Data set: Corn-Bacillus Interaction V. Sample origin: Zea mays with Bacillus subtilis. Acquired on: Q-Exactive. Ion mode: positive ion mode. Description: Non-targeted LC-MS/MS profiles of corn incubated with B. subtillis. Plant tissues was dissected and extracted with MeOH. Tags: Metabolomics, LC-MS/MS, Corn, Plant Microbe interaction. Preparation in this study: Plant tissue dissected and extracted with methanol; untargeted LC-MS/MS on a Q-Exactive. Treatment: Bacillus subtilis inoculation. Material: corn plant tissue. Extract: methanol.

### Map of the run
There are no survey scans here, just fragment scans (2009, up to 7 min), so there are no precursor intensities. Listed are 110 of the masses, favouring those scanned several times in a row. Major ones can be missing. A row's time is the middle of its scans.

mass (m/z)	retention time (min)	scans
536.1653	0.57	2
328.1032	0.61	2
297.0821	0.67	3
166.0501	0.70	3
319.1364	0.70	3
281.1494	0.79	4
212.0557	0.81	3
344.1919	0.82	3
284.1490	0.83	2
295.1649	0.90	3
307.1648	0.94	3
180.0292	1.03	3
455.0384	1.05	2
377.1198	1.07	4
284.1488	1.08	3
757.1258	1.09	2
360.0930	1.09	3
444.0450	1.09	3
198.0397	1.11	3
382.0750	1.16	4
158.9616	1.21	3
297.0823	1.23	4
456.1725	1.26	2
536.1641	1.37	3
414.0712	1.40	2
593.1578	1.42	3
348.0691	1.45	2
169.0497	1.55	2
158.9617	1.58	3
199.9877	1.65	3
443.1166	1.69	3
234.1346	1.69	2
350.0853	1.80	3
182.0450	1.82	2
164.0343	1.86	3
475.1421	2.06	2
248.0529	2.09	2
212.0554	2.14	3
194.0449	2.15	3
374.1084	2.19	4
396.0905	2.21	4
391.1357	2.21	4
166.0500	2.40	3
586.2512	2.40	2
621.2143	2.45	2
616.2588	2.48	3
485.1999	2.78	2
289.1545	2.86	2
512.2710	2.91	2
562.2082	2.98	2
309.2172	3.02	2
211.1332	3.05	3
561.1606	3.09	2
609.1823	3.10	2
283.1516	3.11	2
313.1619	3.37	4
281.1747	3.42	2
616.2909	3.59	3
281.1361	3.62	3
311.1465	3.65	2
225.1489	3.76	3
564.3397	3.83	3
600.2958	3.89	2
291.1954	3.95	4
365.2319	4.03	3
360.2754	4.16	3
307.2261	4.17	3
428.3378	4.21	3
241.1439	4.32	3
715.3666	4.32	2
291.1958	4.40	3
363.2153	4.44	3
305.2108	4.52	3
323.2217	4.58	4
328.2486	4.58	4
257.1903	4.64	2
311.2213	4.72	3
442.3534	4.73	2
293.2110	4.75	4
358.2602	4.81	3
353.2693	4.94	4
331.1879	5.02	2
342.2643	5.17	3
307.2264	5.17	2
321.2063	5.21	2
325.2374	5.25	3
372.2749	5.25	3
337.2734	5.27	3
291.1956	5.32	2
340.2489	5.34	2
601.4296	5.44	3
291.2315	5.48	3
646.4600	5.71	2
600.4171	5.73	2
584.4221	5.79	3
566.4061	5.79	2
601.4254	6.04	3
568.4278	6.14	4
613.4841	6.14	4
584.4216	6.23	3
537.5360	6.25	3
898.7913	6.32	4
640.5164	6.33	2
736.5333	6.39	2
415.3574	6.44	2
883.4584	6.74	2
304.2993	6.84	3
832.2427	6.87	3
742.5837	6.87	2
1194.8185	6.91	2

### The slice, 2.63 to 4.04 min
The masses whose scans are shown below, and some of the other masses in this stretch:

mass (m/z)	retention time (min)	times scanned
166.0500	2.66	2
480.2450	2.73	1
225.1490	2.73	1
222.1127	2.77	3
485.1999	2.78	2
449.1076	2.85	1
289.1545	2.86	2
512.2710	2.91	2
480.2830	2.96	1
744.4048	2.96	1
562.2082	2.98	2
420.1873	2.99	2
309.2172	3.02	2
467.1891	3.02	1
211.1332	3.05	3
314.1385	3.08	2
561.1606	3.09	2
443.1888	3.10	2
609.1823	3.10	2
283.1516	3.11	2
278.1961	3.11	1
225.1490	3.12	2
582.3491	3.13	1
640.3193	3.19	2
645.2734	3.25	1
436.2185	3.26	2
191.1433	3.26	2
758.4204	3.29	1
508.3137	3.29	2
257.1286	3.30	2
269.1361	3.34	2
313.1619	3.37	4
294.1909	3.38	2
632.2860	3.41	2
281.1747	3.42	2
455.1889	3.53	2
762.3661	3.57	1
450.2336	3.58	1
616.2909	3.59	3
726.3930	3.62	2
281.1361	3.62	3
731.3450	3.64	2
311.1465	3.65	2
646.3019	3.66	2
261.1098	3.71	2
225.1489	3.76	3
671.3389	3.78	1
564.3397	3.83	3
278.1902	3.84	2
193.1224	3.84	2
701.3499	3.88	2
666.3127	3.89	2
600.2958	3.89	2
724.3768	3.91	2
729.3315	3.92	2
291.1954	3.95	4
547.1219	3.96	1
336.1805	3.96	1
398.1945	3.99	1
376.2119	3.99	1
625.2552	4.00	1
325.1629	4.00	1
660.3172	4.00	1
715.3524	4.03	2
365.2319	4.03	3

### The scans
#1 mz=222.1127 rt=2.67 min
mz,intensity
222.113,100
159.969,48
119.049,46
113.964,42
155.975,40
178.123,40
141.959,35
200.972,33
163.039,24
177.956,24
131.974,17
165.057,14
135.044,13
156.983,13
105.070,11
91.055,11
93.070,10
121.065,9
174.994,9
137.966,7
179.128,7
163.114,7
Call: Ion formula C12H16NO3+; adduct and structure open. A better scan would help confirm this.

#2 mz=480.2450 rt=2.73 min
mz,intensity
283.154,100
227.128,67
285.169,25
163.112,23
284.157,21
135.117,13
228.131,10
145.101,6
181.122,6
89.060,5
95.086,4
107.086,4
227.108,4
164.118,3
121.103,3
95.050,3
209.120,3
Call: Ion formula probably C21H38NO11+.
Peaks:
  89.060 = C4H9O2+
  135.117 = C10H15+
  145.101 = C11H13+
  163.112 = C11H15O+
  181.122 = C11H17O2+
  227.128 = C12H19O4+
  283.154 = C15H23O5+ (loss of C6H15NO6)
  285.169 = C15H25O5+ (loss of C6H13NO6)

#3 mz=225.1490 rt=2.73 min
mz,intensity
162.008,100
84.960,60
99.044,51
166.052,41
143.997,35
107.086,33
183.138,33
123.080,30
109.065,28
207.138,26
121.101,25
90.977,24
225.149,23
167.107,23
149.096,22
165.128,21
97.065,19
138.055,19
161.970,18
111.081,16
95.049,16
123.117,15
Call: C13H21O3+; most likely C13H20O3 as [M+H]+. No structure assigned.
Peaks:
  95.049 = C6H7O+ (loss of C7H14O2)
  97.065 = C6H9O+ (loss of C7H12O2)
  99.044 = C5H7O2+ (loss of C8H14O)
  107.086 = C8H11+ (loss of C5H10O3)
  109.065 = C7H9O+ (loss of C6H12O2)
  111.081 = C7H11O+ (loss of C6H10O2)
  123.080 = C8H11O+ (loss of C5H10O2)
  123.117 = C9H15+ (loss of C4H6O3)
  149.096 = C10H13O+ (loss of C3H8O2)
  165.128 = C11H17O+ (loss of C2H4O2)
  167.107 = C10H15O2+ (loss of C3H6O)
  183.138 = C11H19O2+ (loss of C2H2O)
  207.138 = C13H19O2+ (loss of H2O)
  225.149 = precursor

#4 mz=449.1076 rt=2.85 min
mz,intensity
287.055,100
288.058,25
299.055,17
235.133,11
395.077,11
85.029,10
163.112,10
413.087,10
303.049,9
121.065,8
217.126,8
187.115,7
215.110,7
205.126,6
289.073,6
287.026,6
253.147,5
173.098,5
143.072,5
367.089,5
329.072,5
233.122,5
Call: Ion formula C21H21O11+; adduct and structure open. Class: Flavonoids.
Peaks:
  85.029 = C4H5O2+
  121.065 = C8H9O+
  163.112 = C11H15O+
  287.055 = C15H11O6+ (loss of C6H10O5)
  299.055 = C16H11O6+ (loss of C5H10O5)
  303.049 = C15H11O7+ (loss of C6H10O4)
  395.077 = C21H15O8+ (loss of 3 H2O)
  413.087 = C21H17O9+ (loss of 2 H2O)

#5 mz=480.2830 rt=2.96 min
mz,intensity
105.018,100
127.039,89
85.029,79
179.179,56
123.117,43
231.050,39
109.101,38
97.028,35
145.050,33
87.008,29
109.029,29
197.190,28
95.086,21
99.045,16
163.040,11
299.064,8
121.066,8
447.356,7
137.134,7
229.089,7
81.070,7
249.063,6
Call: C22H42NO10+; most likely C22H38O10 as [M+NH4]+. No structure assigned.
Peaks:
  81.070 = C6H9+
  85.029 = C4H5O2+
  87.008 = C3H3O3+
  95.086 = C7H11+
  97.028 = C5H5O2+
  105.018 = C3H5O4+
  109.029 = C6H5O2+
  109.101 = C8H13+
  123.117 = C9H15+
  127.039 = C6H7O3+
  145.050 = C6H9O4+
  179.179 = C13H23+
  197.190 = C13H25O+
  231.050 = C9H11O7+

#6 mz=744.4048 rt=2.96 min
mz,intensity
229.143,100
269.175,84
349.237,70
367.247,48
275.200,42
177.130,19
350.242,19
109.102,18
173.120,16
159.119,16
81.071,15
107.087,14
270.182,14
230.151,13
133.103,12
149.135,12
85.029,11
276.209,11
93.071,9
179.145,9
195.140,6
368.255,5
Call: C33H62NO17+; most likely C33H58O17 as [M+NH4]+. No structure assigned.
Peaks:
  81.071 = C6H9+
  85.029 = C4H5O2+
  93.071 = C7H9+
  107.087 = C8H11+
  109.102 = C8H13+
  173.120 = C12H15N+•
  229.143 = C12H21O4+
  269.175 = C15H25O4+
  275.200 = C18H27O2+
  276.209 = C18H28O2+•
  349.237 = C21H33O4+
  367.247 = C21H35O5+

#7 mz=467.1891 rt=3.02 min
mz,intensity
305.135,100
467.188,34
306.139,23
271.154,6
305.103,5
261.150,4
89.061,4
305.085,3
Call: C21H32NaO10+; most likely C21H32O10 as [M+Na]+. No structure assigned.
Peaks:
  261.150 = C16H21O3+
  271.154 = C14H23O5+ (loss of C7H9NaO5)
  305.135 = C15H22NaO5+ (loss of C6H10O5)
  467.188 = precursor

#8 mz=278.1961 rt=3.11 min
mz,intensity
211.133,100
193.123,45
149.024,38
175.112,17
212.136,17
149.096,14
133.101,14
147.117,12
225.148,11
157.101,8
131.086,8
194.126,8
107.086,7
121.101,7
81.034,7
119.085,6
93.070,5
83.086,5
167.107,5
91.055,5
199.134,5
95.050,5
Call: Ion formula C13H28NO5+; adduct and structure open.
Peaks:
  81.034 = C5H5O+
  83.086 = C6H11+ (loss of C7H17NO5)
  91.055 = C7H7+
  93.070 = C7H9+
  95.050 = C6H7O+
  107.086 = C8H11+
  119.085 = C9H11+
  131.086 = C10H11+
  133.101 = C10H13+
  147.117 = C11H15+
  149.096 = C10H13O+
  167.107 = C10H15O2+
  175.112 = C12H15O+
  193.123 = C12H17O2+
  199.134 = C11H19O3+
  211.133 = C12H19O3+
  225.148 = C13H21O3+ (loss of 2 H2O + NH3)

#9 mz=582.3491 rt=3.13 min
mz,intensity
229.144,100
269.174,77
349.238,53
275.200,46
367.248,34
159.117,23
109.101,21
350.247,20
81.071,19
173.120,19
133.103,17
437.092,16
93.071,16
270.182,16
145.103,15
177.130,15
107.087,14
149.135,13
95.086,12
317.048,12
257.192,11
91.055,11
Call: C27H52NO12+; most likely C27H48O12 as [M+NH4]+. No structure assigned.
Peaks:
  81.071 = C6H9+
  91.055 = C7H7+
  93.071 = C7H9+
  95.086 = C7H11+
  107.087 = C8H11+
  109.101 = C8H13+
  159.117 = C12H15+
  173.120 = C12H15N+•
  229.144 = C12H21O4+
  269.174 = C15H25O4+
  275.200 = C18H27O2+

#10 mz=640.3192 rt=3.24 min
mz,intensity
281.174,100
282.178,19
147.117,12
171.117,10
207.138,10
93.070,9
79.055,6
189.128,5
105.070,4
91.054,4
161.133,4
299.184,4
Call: C28H50NO15+; most likely C28H46O15 as [M+NH4]+. No structure assigned.
Peaks:
  79.055 = C6H7+
  93.070 = C7H9+
  105.070 = C8H9+
  147.117 = C11H15+
  171.117 = C13H15+
  189.128 = C13H17O+
  207.138 = C13H19O2+
  281.174 = C16H25O4+

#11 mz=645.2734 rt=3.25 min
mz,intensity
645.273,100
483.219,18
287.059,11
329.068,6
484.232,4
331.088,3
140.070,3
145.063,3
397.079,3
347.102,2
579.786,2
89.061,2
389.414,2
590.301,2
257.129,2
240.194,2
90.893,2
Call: Comes out with scan 10, and the two masses fit one molecule, C28H46O15, as [M+NH4]+ there and [M+Na]+ here. So this ion is probably C28H46NaO15+.
Peaks:
  89.061 = C4H9O2+
  145.063 = C8H10NaO+
  329.068 = C8H18NaO12+
  331.088 = C10H19O12+
  483.219 = C22H36NaO10+ (loss of C6H10O5)
  484.232 = C24H36O10+•
  645.273 = precursor

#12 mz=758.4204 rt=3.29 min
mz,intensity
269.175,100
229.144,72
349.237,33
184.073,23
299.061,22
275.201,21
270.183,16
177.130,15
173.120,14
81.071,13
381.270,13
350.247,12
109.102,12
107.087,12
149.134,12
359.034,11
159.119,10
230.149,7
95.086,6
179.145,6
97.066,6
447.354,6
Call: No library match. No confident formula. Small ions: 97.066 C6H9O+, 95.086 C7H11+, 81.071 C6H9+.

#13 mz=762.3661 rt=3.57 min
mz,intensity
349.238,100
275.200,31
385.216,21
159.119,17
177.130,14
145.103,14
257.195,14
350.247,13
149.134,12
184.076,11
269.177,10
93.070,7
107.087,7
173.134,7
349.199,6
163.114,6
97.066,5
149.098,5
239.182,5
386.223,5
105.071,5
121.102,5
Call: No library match. No confident formula. Small ions: 97.066 C6H9O+, 93.070 C7H9+.

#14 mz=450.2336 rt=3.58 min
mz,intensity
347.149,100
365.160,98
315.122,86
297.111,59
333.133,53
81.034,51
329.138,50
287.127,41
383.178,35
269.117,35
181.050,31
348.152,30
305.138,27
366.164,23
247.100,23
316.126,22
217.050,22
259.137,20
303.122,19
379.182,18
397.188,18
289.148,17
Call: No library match. No confident formula. Small ions: 81.034 C5H5O+.

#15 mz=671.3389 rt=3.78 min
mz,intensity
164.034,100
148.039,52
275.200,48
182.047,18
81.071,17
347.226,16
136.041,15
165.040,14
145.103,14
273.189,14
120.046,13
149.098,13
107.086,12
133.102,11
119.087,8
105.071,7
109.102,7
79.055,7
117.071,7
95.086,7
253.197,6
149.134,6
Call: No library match. No confident formula. Small ions: 133.102 C10H13+, 119.087 C9H11+, 117.071 C9H9+, 109.102 C8H13+, 107.086 C8H11+, 95.086 C7H11+, 79.055 C6H7+.

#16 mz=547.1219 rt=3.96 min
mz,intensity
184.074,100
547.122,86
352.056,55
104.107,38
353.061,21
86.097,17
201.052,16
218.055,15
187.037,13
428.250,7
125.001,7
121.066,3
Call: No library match. No confident formula. Small ions: 104.107 C5H14NO+, 86.097 C5H12N+. Commonly read as 104.107 (choline), though other structures fit.

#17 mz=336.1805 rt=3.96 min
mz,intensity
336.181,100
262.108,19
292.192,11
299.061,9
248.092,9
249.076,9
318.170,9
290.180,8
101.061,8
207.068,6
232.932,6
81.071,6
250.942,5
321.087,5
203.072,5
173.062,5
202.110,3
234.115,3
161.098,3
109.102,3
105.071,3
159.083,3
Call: C18H26NO5+; most likely C18H25NO5 as [M+H]+. No structure assigned.
Peaks:
  81.071 = C6H9+
  105.071 = C8H9+
  109.102 = C8H13+
  203.072 = C15H9N+•
  248.092 = C13H14NO4+ (loss of C5H12O)
  249.076 = C13H13O5+ (loss of C5H13N)
  262.108 = C14H16NO4+ (loss of C4H10O)
  292.192 = C17H26NO3+ (loss of CO2)
  318.170 = C18H24NO4+ (loss of H2O)
  336.181 = precursor

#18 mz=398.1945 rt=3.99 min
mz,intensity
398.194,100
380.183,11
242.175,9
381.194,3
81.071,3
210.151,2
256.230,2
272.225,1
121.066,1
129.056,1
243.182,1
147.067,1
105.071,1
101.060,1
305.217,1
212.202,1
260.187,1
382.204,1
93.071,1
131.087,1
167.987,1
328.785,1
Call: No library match. No confident formula. Neutral losses: H2O to 380.183. Small ions: 121.066 C8H9O+, 105.071 C8H9+, 101.060 C5H9O2+, 93.071 C7H9+, 81.071 C6H9+.

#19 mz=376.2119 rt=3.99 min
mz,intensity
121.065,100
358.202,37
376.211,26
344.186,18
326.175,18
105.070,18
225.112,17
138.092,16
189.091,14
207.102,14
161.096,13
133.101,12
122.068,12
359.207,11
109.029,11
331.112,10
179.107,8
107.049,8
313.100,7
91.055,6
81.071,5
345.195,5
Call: Ion formula probably C21H30NO5+. The call may need more than this one scan.
Structure candidates for C21H29NO5 [M+H]+, most likely first:
  CCC1C2C(CCCN3C(C4CCC(=O)O4)CCC23)OC12C=C(C)C(=O)O2 17%
  none of these 83%
Peaks:
  81.071 = C6H9+
  91.055 = C7H7+
  105.070 = C8H9+
  107.049 = C7H7O+
  109.029 = C6H5O2+
  121.065 = C8H9O+
  133.101 = C10H13+
  138.092 = C8H12NO+
  161.096 = C11H13O+
  179.107 = C11H15O2+ (loss of C10H15NO3)
  189.091 = C12H13O2+ (loss of C9H17NO3)
  207.102 = C12H15O3+ (loss of C9H15NO2)
  225.112 = C12H17O4+ (loss of C9H13NO)
  326.175 = C20H24NO3+
  344.186 = C20H26NO4+ (loss of CH4O)
  358.202 = C21H28NO4+ (loss of H2O)
  376.211 = precursor

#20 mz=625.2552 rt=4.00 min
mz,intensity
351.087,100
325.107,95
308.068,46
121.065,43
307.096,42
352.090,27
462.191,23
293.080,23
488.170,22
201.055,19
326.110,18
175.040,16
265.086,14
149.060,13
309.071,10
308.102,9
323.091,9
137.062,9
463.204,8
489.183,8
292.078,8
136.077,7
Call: Likely Grossamide or its isomer, COc1cc(C2Oc3c(OC)cc(C=CC(=O)NCCc4ccc(O)cc4)cc3C2C(=O)NCCc2ccc(O)cc2)ccc1O or a close isomer (C36H36N2O8, [M+H]+). Class: 2-arylbenzofuran flavonoids.
Structure candidates for C36H36N2O8 [M+H]+, most likely first:
  Grossamide or its isomer, COc1cc(C2Oc3c(OC)cc(C=CC(=O)NCCc4ccc(O)cc4)cc3C2C(=O)NCCc2ccc(O)cc2)ccc1O 36%
  COc1cc(C=C(C(=O)NCCc2ccc(O)cc2)C(=Cc2ccc(O)c(OC)c2)C(=O)NCCc2ccc(O)cc2)ccc1O 5%
  COc1cc(O)cc(C2Oc3c(OC)cc(C=CC(=O)NCCc4ccc(O)cc4)cc3C2C(=O)NCCc2ccc(O)cc2)c1 3%
  none of these 56%
Peaks:
  121.065 = C8H9O+
  149.060 = C9H9O2+
  175.040 = C10H7O3+
  201.055 = C12H9O3+
  265.086 = C17H13O3+
  293.080 = C18H13O4+
  307.096 = C19H15O4+
  308.068 = C18H12O5+•
  323.091 = C19H15O5+
  325.107 = C19H17O5+
  351.087 = C20H15O6+
  462.191 = C27H28NO6+ (loss of C9H9NO2)
  488.170 = C28H26NO7+ (loss of C8H11NO)
  489.183 = C31H25N2O4+ (loss of C5H12O4)

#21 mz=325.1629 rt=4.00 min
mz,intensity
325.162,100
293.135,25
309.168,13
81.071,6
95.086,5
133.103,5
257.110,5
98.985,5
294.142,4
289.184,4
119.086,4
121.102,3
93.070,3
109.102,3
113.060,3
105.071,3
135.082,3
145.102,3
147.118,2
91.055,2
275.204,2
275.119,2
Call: Ion formula probably C15H26NaO6+. The call may need more than this one scan.
Peaks:
  81.071 = C6H9+
  91.055 = C7H7+
  93.070 = C7H9+
  95.086 = C7H11+
  105.071 = C8H9+
  109.102 = C8H13+
  113.060 = C6H9O2+
  119.086 = C9H11+
  135.082 = C9H11O+
  145.102 = C11H13+
  293.135 = C14H22NaO5+ (loss of CH4O)
  325.162 = precursor

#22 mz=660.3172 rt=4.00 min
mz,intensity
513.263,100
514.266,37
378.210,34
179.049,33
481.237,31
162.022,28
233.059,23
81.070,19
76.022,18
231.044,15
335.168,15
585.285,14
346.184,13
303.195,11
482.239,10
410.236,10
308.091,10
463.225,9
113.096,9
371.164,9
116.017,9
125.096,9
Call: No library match. No confident formula. Neutral losses: C2H5NO2 to 585.285. Small ions: 81.070 C6H9+.

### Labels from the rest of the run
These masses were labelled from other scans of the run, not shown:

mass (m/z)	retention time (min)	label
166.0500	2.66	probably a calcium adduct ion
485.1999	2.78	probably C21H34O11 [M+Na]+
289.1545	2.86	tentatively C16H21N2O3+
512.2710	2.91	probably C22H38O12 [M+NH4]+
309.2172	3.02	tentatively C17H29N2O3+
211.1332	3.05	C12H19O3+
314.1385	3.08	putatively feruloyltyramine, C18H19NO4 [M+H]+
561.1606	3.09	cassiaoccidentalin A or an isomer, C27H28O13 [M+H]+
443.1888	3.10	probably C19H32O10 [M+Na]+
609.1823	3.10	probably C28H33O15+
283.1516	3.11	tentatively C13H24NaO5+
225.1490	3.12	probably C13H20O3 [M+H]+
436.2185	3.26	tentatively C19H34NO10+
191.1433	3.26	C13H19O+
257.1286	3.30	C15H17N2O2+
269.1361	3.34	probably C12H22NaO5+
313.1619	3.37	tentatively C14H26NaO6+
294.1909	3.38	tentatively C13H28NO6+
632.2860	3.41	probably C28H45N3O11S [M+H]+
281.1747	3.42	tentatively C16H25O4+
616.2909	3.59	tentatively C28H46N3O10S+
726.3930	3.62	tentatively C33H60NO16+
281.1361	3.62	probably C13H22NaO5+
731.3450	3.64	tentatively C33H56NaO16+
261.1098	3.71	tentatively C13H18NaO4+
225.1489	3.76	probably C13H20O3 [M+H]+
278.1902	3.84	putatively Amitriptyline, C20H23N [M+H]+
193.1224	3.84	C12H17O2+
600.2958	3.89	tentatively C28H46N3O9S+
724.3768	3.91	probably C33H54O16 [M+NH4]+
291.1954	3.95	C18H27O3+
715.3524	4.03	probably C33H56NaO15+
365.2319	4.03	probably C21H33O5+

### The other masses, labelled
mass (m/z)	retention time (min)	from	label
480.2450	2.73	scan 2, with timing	probably [M+NH4]+ of the molecule that gives 485.1999 (C21H34O11)
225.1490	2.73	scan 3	probably C13H20O3 [M+H]+
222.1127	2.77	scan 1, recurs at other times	probably C12H16NO3+ (perhaps background, or a peak's tail)
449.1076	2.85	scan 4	C21H21O11+
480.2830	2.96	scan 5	probably C22H38O10 [M+NH4]+
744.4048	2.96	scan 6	probably C33H58O17 [M+NH4]+
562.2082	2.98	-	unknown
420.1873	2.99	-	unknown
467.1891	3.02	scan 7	probably C21H32O10 [M+Na]+
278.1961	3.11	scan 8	C13H28NO5+
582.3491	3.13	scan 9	probably C27H48O12 [M+NH4]+
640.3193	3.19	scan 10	probably C28H46O15 [M+NH4]+
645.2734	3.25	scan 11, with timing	probably [M+Na]+ of the molecule that gives 640.3193 (C28H46O15)
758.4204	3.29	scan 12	unknown
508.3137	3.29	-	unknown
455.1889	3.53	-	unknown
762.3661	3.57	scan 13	unknown
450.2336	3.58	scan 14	unknown
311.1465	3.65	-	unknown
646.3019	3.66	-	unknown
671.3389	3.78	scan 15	unknown
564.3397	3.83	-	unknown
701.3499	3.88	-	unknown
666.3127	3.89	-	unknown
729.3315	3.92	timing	probably [M+Na]+ of the molecule that gives 724.3768 (C33H54O16)
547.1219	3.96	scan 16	unknown
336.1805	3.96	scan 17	probably C18H25NO5 [M+H]+
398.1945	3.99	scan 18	unknown
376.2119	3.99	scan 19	tentatively C21H30NO5+
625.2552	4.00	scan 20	likely Grossamide or its isomer, C36H36N2O8 [M+H]+
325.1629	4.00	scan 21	tentatively C15H26NaO6+
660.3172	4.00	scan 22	unknown

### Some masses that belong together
- At 2.78 min, 2 masses probably come from one molecule, C21H34O11: 485.1999 [M+Na]+ and 480.2450 [M+NH4]+.
- At 3.19 min, 2 masses probably come from one molecule, C28H46O15: 640.3193 [M+NH4]+ and 645.2734 [M+Na]+.
- At 3.91 min, 2 masses probably come from one molecule, C33H54O16: 724.3768 [M+NH4]+ and 729.3315 [M+Na]+.